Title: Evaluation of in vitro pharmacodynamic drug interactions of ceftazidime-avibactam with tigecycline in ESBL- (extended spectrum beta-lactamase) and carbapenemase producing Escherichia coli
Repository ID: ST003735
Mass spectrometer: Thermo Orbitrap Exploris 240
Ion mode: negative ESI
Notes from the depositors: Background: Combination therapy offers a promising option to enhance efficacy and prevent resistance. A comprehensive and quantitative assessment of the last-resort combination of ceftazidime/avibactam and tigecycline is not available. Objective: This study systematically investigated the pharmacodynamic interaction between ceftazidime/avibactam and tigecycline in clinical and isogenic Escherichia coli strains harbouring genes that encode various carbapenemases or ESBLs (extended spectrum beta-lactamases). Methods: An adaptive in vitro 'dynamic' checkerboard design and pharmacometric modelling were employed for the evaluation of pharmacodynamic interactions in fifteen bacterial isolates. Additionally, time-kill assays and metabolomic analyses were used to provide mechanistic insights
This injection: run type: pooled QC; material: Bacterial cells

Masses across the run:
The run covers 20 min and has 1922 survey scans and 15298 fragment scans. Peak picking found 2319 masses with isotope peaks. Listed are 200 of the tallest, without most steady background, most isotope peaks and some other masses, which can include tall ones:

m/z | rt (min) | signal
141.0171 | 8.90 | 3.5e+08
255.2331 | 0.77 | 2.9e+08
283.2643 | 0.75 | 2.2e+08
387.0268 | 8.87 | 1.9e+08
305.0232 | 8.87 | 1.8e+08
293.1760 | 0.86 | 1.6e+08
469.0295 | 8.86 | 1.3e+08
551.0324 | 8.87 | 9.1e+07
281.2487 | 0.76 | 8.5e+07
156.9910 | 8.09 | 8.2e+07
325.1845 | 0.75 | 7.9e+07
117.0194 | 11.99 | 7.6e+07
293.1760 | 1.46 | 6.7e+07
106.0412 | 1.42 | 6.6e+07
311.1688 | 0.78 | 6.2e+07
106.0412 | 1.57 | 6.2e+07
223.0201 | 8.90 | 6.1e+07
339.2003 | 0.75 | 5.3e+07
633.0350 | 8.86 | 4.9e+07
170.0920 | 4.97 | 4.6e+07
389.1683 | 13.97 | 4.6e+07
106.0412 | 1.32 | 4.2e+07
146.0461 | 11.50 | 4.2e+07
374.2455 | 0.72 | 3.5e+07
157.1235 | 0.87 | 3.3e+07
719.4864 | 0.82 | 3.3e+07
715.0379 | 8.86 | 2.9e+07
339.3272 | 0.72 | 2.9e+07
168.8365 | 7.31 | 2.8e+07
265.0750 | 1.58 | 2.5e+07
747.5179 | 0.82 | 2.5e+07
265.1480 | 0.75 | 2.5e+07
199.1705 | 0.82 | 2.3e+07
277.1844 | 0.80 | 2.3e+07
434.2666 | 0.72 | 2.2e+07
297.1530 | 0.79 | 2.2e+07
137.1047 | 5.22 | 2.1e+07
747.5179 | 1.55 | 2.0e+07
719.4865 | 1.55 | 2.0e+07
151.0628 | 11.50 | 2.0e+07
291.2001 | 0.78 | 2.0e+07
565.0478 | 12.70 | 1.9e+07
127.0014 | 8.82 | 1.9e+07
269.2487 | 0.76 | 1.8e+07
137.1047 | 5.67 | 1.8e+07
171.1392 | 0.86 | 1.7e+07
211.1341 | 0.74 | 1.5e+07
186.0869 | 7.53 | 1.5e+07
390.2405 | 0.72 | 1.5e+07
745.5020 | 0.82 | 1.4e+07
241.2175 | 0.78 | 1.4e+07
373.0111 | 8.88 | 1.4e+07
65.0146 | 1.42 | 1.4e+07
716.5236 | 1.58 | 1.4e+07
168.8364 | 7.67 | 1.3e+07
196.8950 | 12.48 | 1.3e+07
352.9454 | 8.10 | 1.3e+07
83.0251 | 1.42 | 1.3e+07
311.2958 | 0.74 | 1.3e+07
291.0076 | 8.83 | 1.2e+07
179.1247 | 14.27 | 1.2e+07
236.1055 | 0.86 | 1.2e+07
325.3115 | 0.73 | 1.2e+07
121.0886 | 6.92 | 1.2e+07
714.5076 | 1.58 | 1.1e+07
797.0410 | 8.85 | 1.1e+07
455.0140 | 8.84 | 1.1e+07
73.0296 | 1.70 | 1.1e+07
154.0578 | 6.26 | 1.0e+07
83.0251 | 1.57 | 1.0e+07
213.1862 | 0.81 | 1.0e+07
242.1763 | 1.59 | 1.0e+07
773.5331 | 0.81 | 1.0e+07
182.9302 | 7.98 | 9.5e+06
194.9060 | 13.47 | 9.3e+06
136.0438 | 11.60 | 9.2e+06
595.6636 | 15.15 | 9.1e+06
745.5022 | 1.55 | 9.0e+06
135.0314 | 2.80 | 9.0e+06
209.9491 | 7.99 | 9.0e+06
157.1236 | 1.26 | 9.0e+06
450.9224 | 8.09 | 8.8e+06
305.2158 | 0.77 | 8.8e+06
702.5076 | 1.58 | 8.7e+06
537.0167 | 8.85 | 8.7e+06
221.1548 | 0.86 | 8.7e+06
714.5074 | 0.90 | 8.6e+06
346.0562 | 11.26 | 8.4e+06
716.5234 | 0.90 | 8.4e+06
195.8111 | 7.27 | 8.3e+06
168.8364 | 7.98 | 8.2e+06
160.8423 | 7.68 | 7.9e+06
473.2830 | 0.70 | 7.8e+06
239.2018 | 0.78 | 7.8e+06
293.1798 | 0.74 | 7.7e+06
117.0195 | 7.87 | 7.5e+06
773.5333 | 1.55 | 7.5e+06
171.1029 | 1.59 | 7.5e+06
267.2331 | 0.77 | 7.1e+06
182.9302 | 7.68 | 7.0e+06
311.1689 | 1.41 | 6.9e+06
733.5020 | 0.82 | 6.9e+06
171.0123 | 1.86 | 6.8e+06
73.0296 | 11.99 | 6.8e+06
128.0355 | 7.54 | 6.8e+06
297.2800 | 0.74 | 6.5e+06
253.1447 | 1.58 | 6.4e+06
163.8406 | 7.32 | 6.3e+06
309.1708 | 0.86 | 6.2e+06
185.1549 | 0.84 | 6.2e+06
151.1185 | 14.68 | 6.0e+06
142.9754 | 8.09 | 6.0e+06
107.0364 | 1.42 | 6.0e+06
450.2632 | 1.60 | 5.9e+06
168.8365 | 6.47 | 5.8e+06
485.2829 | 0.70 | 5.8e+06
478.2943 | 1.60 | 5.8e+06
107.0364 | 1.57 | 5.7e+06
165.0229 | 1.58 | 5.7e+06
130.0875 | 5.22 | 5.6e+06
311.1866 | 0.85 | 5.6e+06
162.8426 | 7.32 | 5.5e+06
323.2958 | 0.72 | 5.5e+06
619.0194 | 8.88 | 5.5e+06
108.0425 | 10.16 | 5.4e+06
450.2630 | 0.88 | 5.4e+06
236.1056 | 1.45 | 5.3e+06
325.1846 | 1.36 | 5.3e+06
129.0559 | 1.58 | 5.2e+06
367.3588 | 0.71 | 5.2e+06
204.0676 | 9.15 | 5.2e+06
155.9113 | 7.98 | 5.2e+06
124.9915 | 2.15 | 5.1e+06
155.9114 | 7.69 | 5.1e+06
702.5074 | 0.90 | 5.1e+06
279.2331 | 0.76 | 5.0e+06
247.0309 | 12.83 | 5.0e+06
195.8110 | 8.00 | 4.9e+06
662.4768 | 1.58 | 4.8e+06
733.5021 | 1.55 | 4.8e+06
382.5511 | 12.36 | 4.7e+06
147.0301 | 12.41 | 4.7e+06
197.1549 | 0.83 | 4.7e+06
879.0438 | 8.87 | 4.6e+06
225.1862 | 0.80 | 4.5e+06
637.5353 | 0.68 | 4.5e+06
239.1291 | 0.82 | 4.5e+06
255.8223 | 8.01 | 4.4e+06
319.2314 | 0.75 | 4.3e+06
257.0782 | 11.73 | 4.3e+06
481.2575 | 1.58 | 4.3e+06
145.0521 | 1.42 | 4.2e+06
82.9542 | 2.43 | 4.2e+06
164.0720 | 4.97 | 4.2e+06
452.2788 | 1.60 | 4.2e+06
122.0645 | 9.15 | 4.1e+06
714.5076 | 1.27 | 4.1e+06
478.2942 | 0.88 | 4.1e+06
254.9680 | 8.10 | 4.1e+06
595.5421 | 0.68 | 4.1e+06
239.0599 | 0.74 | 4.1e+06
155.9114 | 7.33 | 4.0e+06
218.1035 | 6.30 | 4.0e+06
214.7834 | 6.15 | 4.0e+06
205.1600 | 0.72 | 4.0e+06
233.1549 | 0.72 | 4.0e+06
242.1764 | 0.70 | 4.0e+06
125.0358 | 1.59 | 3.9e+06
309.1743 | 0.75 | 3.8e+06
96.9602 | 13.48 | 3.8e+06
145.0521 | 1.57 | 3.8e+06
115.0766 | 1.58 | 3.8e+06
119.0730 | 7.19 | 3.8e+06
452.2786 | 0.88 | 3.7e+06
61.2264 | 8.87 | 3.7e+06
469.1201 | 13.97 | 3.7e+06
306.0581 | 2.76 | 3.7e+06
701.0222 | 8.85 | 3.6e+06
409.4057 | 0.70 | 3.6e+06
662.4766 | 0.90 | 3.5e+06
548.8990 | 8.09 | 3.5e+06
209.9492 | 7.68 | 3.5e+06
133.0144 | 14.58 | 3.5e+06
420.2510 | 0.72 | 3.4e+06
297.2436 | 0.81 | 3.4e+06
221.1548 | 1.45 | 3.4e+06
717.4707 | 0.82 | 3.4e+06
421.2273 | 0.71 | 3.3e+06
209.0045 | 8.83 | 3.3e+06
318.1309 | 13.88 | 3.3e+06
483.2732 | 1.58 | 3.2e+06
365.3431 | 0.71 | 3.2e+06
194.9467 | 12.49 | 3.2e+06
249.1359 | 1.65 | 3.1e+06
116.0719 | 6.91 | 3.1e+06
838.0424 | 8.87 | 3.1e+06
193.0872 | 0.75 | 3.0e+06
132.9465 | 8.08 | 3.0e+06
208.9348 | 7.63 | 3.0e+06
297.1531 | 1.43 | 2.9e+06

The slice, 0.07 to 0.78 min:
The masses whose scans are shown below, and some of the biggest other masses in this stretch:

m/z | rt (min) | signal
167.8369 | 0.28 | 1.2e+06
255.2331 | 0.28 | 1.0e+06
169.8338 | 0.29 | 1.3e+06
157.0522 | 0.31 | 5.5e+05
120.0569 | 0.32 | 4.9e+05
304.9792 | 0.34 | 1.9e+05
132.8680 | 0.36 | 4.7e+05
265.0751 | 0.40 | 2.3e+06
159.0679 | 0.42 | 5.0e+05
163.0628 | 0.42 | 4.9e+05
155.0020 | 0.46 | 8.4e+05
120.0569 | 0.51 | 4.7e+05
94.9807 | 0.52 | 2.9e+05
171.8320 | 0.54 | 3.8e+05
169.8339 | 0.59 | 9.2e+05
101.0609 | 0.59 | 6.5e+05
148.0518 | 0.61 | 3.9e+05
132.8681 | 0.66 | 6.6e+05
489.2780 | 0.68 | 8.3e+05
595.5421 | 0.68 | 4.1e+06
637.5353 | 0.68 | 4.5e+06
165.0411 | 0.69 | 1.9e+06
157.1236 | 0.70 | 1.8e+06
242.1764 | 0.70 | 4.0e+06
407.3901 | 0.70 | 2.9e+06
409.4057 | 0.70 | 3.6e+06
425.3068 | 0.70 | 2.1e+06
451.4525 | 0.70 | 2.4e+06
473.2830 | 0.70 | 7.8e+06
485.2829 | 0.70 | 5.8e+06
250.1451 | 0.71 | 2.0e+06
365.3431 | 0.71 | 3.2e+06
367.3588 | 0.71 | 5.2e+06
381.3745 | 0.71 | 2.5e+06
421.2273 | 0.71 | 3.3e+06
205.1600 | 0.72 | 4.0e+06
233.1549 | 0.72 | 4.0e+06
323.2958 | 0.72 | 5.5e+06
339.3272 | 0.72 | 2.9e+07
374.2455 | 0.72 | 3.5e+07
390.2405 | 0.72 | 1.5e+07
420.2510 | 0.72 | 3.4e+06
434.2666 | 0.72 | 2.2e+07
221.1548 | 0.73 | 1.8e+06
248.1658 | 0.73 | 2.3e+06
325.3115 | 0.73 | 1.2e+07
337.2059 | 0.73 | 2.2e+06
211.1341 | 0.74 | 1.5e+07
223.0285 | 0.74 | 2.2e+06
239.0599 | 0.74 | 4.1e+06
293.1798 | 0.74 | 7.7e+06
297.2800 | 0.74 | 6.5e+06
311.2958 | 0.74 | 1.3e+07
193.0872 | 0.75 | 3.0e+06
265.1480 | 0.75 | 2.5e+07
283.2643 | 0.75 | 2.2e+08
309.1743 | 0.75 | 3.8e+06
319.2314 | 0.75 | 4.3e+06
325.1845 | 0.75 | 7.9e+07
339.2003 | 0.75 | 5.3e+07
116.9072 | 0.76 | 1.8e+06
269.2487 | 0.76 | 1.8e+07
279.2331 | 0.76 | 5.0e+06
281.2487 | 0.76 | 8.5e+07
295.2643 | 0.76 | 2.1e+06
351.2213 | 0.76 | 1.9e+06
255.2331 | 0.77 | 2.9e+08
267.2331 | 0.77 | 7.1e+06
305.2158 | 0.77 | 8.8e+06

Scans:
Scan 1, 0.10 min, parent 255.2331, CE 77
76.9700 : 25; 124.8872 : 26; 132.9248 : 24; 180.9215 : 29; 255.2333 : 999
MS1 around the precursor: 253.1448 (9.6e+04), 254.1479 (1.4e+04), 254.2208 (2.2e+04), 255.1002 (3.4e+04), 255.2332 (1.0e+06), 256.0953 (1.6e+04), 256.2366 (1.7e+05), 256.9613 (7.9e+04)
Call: Composition C16H31O2-; not identified further.

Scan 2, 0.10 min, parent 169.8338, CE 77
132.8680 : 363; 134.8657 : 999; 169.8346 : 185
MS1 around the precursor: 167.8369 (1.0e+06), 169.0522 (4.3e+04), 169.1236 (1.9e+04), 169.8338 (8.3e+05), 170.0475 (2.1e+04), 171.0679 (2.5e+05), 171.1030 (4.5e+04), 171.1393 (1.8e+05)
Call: Likely inorganic or metal-containing ion. A better scan would help confirm this.

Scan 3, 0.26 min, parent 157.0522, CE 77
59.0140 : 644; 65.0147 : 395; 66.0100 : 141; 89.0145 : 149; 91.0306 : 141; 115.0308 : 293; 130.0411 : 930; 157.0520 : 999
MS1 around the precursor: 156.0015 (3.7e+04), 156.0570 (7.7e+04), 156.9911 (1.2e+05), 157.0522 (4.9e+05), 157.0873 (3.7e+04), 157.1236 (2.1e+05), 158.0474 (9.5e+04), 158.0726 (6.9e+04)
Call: C8H5N4-; most likely C8H6N4 as [M-H]-. No structure assigned.
Possible structures for C8H6N4 [M-H]- (probability):
- 0.05 [3-(cyanoamino)phenyl]cyanamide, N#CNc1cccc(NC#N)c1
- 0.05 [2-(cyanoamino)phenyl]cyanamide, N#CNc1ccccc1NC#N
- 0.05 quinoxaline-2,3-diimine, N=C1N=c2ccccc2=NC1=N
- 0.04 [4-(cyanoamino)phenyl]cyanamide, N#CNc1ccc(NC#N)cc1
- 0.81 something else
Fragment ions:
- 65.0147: C3HN2- (loss of C5H4N2)
- 91.0306: C5H3N2- (loss of C3H2N2)
- 130.0411: C7H4N3- (loss of HCN)
- 157.0520: precursor

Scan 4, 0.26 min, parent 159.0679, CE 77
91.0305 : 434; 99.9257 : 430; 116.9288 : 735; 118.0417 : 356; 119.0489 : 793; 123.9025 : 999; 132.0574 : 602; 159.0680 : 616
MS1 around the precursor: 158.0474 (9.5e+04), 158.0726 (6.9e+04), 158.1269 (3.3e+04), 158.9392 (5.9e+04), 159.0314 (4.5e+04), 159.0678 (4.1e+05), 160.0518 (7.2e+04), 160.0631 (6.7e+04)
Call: C8H7N4-; most likely C8H8N4 as [M-H]-. No structure assigned. A better scan would help confirm this.
Fragment ions:
- 91.0305: C5H3N2- (loss of C3H4N2)
- 118.0417: C6H4N3- (loss of C2H3N)
- 119.0489: C6H5N3-•
- 132.0574: C7H6N3- (loss of HCN)
- 159.0680: precursor

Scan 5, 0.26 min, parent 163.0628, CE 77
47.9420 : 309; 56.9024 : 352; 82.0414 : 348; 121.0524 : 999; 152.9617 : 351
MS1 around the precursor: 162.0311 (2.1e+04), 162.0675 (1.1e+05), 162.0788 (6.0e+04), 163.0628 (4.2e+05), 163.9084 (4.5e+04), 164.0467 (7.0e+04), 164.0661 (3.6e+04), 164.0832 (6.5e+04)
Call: C7H7N4O-; most likely C7H8N4O as [M-H]-. No structure assigned.
Fragment ions:
- 82.0414: C3H4N3- (loss of C4H3NO)
- 121.0524: C5H5N4- (loss of C2H2O)

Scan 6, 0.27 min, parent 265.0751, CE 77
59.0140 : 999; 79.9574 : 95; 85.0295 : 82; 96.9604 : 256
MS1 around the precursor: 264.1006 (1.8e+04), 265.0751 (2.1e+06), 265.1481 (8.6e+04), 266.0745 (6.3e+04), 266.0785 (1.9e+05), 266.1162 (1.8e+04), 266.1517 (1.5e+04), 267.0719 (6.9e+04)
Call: Composition C10H17O6S-; not identified further. A better scan would help confirm this.
Fragment ions:
- 59.0140: C2H3O2-
- 85.0295: C4H5O2-
- 96.9604: HO4S-

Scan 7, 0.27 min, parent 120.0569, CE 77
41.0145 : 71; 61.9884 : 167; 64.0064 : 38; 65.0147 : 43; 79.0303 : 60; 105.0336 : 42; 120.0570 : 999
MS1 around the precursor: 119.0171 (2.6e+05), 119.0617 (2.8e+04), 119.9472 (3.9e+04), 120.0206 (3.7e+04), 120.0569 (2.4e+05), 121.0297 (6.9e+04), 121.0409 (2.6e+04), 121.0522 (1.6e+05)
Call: Composition C6H6N3-; not identified further.
Fragment ions:
- 64.0064: C3N2-•
- 65.0147: C3HN2- (loss of C3H5N)
- 79.0303: C4H3N2- (loss of C2H3N)
- 105.0336: C5H3N3-•
- 120.0570: precursor

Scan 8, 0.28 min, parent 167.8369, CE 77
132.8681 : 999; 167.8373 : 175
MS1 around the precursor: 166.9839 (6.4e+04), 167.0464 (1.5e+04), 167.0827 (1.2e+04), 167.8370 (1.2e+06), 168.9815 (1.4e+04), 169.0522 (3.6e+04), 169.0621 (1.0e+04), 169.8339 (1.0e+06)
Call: Likely inorganic or metal-containing ion.

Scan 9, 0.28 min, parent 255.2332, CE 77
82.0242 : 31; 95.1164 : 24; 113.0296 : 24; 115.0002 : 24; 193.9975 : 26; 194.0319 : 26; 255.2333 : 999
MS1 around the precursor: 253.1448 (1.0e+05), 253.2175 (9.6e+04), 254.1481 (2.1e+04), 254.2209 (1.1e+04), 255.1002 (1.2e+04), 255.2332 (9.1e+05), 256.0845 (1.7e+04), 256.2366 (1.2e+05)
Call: Ion formula probably C16H31O2-.

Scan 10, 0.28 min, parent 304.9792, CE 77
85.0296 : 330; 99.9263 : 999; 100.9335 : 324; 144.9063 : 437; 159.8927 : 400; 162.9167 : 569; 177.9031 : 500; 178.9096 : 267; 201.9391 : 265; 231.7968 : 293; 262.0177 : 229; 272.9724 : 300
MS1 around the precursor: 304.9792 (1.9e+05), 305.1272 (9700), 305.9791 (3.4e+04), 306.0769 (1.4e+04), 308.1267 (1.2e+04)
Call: Likely inorganic or metal-containing ion.

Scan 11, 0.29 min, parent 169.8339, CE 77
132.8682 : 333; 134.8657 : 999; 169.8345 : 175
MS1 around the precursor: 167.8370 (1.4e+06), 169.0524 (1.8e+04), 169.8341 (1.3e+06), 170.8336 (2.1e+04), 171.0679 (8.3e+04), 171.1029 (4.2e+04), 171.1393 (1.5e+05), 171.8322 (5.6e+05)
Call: Likely inorganic or metal-containing ion. A better scan would help confirm this.

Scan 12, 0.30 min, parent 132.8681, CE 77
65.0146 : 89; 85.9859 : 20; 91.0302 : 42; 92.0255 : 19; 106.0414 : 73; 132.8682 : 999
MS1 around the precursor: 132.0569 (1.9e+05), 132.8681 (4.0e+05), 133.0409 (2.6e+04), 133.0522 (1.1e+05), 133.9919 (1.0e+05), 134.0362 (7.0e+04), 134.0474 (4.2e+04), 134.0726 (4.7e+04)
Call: No annotation.

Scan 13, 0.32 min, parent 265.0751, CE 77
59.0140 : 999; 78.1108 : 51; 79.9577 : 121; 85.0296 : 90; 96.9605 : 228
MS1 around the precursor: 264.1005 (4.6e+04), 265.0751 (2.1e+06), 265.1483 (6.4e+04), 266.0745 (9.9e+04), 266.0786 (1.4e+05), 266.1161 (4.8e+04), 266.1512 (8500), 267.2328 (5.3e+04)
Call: Ion formula probably C10H17O6S-. A better scan would help confirm this.
Fragment ions:
- 59.0140: C2H3O2-
- 85.0296: C4H5O2-
- 96.9605: HO4S-

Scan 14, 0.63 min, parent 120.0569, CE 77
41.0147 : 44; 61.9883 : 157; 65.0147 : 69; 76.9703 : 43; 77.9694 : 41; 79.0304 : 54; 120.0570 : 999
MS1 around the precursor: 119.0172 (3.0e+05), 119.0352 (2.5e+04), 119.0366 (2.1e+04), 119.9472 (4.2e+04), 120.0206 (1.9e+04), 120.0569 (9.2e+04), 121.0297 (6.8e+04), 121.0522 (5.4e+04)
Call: Composition C6H6N3-; not identified further.

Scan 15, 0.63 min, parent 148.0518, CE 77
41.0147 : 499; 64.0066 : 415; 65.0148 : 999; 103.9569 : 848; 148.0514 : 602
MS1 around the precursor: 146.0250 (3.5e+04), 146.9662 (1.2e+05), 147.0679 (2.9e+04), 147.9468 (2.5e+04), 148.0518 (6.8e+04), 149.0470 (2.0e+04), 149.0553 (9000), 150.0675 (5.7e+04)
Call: C7H6N3O-; most likely C7H7N3O as [M-H]-. No structure assigned.
Possible structures for C7H7N3O [M-H]- (probability):
- 0.08 5-amino-2-cyclopropyl-1,3-oxazole-4-carbonitrile, N#Cc1nc(C2CC2)oc1N
- 0.04 7-methyl-8H-imidazo[1,2-a]pyrimidin-5-one, Cc1cc(=O)n2ccnc2[nH]1
- 0.88 something else
Fragment ions:
- 64.0066: C3N2-•
- 65.0148: C3HN2- (loss of C4H5NO)
- 148.0514: precursor

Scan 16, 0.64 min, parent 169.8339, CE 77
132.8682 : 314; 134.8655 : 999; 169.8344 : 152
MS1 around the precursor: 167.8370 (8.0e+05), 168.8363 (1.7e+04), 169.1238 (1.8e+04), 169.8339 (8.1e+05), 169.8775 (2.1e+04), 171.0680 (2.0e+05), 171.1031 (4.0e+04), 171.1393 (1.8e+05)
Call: Likely inorganic or metal-containing ion. A better scan would help confirm this.

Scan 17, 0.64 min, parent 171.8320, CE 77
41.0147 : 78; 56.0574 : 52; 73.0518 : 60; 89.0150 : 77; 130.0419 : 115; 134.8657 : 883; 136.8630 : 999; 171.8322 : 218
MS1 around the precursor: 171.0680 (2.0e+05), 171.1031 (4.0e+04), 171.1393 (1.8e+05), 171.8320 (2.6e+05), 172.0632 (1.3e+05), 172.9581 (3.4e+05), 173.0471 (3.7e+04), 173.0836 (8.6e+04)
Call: Likely inorganic or metal-containing ion. A better scan would help confirm this.

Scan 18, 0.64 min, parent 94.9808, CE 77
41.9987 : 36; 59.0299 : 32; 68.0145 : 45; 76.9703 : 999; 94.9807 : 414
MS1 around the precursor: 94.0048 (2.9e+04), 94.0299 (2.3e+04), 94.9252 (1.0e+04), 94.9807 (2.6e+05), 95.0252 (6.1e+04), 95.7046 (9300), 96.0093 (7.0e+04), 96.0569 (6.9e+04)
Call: Composition CH3O3S-; not identified further. A better scan would help confirm this.
Possible structures for CH4O3S [M-H]- (probability):
- 0.26 Methanesulfonic acid, CS(=O)(=O)O
- 0.03 C=S(=O)(O)O
- 0.71 something else
Fragment ions:
- 76.9703: CHO2S- (loss of H2O)
- 94.9807: precursor

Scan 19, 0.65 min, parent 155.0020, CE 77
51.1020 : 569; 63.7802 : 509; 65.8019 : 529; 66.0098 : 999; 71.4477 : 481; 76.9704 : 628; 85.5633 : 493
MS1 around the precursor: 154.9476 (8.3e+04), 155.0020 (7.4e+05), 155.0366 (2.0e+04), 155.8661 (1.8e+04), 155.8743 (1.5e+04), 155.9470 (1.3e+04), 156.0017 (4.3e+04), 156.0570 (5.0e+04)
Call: Composition C3H7O5S-; not identified further. A better scan would help confirm this.

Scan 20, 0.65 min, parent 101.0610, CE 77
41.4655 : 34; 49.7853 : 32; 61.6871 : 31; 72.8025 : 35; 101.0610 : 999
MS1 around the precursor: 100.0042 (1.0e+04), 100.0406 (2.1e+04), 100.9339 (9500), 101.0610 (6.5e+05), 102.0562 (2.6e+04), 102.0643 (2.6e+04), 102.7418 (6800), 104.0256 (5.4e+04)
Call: Composition C5H9O2-; not identified further. A better scan would help confirm this.

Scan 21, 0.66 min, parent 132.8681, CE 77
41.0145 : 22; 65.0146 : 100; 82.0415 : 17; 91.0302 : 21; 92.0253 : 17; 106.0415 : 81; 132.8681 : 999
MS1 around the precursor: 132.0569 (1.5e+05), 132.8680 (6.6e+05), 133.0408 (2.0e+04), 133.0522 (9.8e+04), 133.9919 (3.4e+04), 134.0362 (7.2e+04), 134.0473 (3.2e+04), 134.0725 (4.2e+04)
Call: No confident match or formula.

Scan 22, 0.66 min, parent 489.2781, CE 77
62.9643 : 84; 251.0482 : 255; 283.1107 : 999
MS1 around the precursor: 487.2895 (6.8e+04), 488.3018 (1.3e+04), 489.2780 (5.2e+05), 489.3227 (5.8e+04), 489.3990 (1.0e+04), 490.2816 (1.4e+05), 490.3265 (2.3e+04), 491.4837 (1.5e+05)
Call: C28H42O5P-; most likely C28H43O5P as [M-H]-. No structure assigned. Likely class: Organic phosphoric acids and derivatives.
Fragment ions:
- 251.0482: C12H12O4P-
- 283.1107: C14H20O4P-

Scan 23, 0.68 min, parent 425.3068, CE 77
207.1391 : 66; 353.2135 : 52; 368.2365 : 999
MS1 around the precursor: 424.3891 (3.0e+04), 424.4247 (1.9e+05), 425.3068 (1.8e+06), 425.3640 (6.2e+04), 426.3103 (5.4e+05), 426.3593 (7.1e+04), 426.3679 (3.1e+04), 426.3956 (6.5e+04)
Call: C28H41O3-; most likely C28H42O3 as [M-H]-. No structure assigned.
Possible structures for C28H42O3 [M-H]- (probability):
- 0.11 CC(C)(C)c1cc(O)cc(C(C)(C)C)c1Oc1c(C(C)(C)C)cc(O)cc1C(C)(C)C
- 0.08 CC(C)(C)c1cc(Oc2cc(C(C)(C)C)c(O)c(C(C)(C)C)c2)cc(C(C)(C)C)c1O
- 0.04 CC(C)(C)c1cc(Oc2cc(C(C)(C)C)c(O)cc2C(C)(C)C)c(C(C)(C)C)cc1O
- 0.04 3,5-dibutyl-4-(2,6-dibutyl-4-hydroxyphenoxy)phenol, CCCCc1cc(O)cc(CCCC)c1Oc1c(CCCC)cc(O)cc1CCCC
- 0.73 something else
Fragment ions:
- 207.1391: C13H19O2-
- 353.2135: C23H29O3- (loss of C5H12)
- 368.2365: C24H32O3-•

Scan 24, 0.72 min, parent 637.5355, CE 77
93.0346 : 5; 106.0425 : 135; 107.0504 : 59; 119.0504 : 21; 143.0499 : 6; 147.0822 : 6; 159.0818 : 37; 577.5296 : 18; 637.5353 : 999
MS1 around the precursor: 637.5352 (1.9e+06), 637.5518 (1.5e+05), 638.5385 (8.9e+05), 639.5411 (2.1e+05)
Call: Likely 2-octaprenylphenol, CC(C)=CCCC(C)=CCCC(C)=CCCC(C)=CCCC(C)=CCCC(C)=CCCC(C)=CCCC(C)=CCc1ccccc1O (C46H70O, [M-H]-). Likely class: Prenol lipids.
Possible structures for C46H70O [M-H]- (probability):
- 0.72 2-octaprenylphenol, CC(C)=CCCC(C)=CCCC(C)=CCCC(C)=CCCC(C)=CCCC(C)=CCCC(C)=CCCC(C)=CCc1ccccc1O
- 0.28 something else
Fragment ions:
- 106.0425: C7H6O-•
- 107.0504: C7H7O- (*Cc1ccccc1O)
- 119.0504: C8H7O-
- 143.0499: C10H7O-
- 147.0822: C10H11O- (*C(C)=CCc1ccccc1O)
- 159.0818: C11H11O- (*CC(C)=CCc1ccccc1O)
- 637.5353: precursor

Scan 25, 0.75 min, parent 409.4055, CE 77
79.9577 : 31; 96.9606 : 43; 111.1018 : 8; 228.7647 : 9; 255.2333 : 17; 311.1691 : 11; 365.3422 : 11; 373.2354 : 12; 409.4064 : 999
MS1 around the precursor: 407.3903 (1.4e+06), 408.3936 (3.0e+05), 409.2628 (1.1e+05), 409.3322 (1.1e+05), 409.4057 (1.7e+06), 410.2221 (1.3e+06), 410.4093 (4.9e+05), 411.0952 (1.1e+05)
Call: Ion formula probably C27H53O2-.

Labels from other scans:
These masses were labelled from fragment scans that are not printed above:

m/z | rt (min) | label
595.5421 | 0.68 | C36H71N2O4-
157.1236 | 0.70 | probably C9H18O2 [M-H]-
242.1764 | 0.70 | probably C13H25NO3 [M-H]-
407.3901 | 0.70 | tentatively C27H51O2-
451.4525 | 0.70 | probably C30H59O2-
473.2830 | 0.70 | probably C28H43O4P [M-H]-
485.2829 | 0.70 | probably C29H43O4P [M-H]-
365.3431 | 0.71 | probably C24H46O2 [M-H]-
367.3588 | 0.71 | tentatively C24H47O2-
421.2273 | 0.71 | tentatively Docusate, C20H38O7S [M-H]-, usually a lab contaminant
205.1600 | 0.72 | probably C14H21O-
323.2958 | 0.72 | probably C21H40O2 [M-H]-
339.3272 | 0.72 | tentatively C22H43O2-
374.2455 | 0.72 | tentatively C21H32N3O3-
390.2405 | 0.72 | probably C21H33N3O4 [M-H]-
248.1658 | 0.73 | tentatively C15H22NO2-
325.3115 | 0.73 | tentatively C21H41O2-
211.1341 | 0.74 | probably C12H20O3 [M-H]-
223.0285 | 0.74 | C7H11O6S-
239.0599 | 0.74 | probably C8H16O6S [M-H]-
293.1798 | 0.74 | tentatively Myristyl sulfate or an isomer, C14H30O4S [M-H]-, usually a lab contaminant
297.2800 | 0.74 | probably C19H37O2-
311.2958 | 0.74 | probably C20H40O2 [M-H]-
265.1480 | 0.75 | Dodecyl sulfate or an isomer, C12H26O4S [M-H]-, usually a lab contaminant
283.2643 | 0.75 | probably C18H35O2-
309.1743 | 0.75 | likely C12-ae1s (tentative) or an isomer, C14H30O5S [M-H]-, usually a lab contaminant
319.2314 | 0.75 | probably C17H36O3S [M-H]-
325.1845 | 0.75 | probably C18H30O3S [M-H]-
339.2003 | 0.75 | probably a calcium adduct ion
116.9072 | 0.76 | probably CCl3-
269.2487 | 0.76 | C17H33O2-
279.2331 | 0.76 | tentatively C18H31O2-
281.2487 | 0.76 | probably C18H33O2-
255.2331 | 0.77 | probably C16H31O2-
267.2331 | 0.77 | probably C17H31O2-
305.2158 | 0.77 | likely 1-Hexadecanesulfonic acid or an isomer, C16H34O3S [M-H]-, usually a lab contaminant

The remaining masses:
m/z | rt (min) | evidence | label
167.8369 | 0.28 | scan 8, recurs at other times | probably an inorganic or metal-containing ion (perhaps background, or a peak's tail)
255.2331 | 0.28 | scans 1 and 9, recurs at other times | probably C16H31O2- (perhaps background, or a peak's tail)
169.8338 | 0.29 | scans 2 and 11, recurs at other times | probably an inorganic or metal-containing ion (perhaps background, or a peak's tail)
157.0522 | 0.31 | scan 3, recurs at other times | probably C8H6N4 [M-H]- (perhaps background, or a peak's tail)
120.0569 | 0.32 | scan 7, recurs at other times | C6H6N3- (perhaps background, or a peak's tail)
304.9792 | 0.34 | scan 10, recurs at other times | probably an inorganic or metal-containing ion (perhaps background, or a peak's tail)
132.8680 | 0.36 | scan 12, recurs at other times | not assigned (perhaps background, or a peak's tail)
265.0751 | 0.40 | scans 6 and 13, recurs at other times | probably C10H17O6S- (perhaps background, or a peak's tail)
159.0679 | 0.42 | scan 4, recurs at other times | probably C8H8N4 [M-H]- (perhaps background, or a peak's tail)
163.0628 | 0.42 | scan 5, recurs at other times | probably C7H8N4O [M-H]- (perhaps background, or a peak's tail)
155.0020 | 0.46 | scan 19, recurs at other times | probably C3H7O5S- (perhaps background, or a peak's tail)
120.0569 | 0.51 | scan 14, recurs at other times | probably C6H6N3- (perhaps background, or a peak's tail)
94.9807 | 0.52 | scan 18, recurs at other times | probably CH3O3S- (perhaps background, or a peak's tail)
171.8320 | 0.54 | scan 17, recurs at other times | probably an inorganic or metal-containing ion (perhaps background, or a peak's tail)
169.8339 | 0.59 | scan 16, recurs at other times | probably an inorganic or metal-containing ion (perhaps background, or a peak's tail)
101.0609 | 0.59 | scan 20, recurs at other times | probably C5H9O2- (perhaps background, or a peak's tail)
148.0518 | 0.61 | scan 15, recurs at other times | probably C7H7N3O [M-H]- (perhaps background, or a peak's tail)
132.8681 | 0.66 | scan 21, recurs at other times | not assigned (perhaps background, or a peak's tail)
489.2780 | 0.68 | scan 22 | probably C28H43O5P [M-H]-
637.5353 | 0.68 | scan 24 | likely 2-octaprenylphenol, C46H70O [M-H]-
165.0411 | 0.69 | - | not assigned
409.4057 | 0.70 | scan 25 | tentatively C27H53O2-
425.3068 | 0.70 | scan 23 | probably C28H42O3 [M-H]-
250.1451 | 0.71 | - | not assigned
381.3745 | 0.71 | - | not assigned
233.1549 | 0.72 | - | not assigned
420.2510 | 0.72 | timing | probably [M+HCOO]- of the molecule that gives 374.2455 (tentatively C21H33N3O3)
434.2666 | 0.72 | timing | probably [M+CH3COO]- of the molecule that gives 374.2455 (tentatively C21H33N3O3)
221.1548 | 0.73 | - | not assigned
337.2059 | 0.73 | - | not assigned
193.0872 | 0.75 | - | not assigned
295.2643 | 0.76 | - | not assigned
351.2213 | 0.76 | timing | probably [M+HCOO]- of the molecule that gives 305.2158 (likely 1-Hexadecanesulfonic acid or an isomer), usually a lab contaminant

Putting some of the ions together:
- At 0.72 min, 3 masses probably come from one molecule, C21H33N3O3: 374.2455 [M-H]-, 420.2510 [M+HCOO]- and 434.2666 [M+CH3COO]-.
- At 0.77 min, 2 masses probably come from one molecule, likely 1-Hexadecanesulfonic acid or an isomer (C16H34O3S), usually a lab contaminant: 305.2158 [M-H]- and 351.2213 [M+HCOO]-.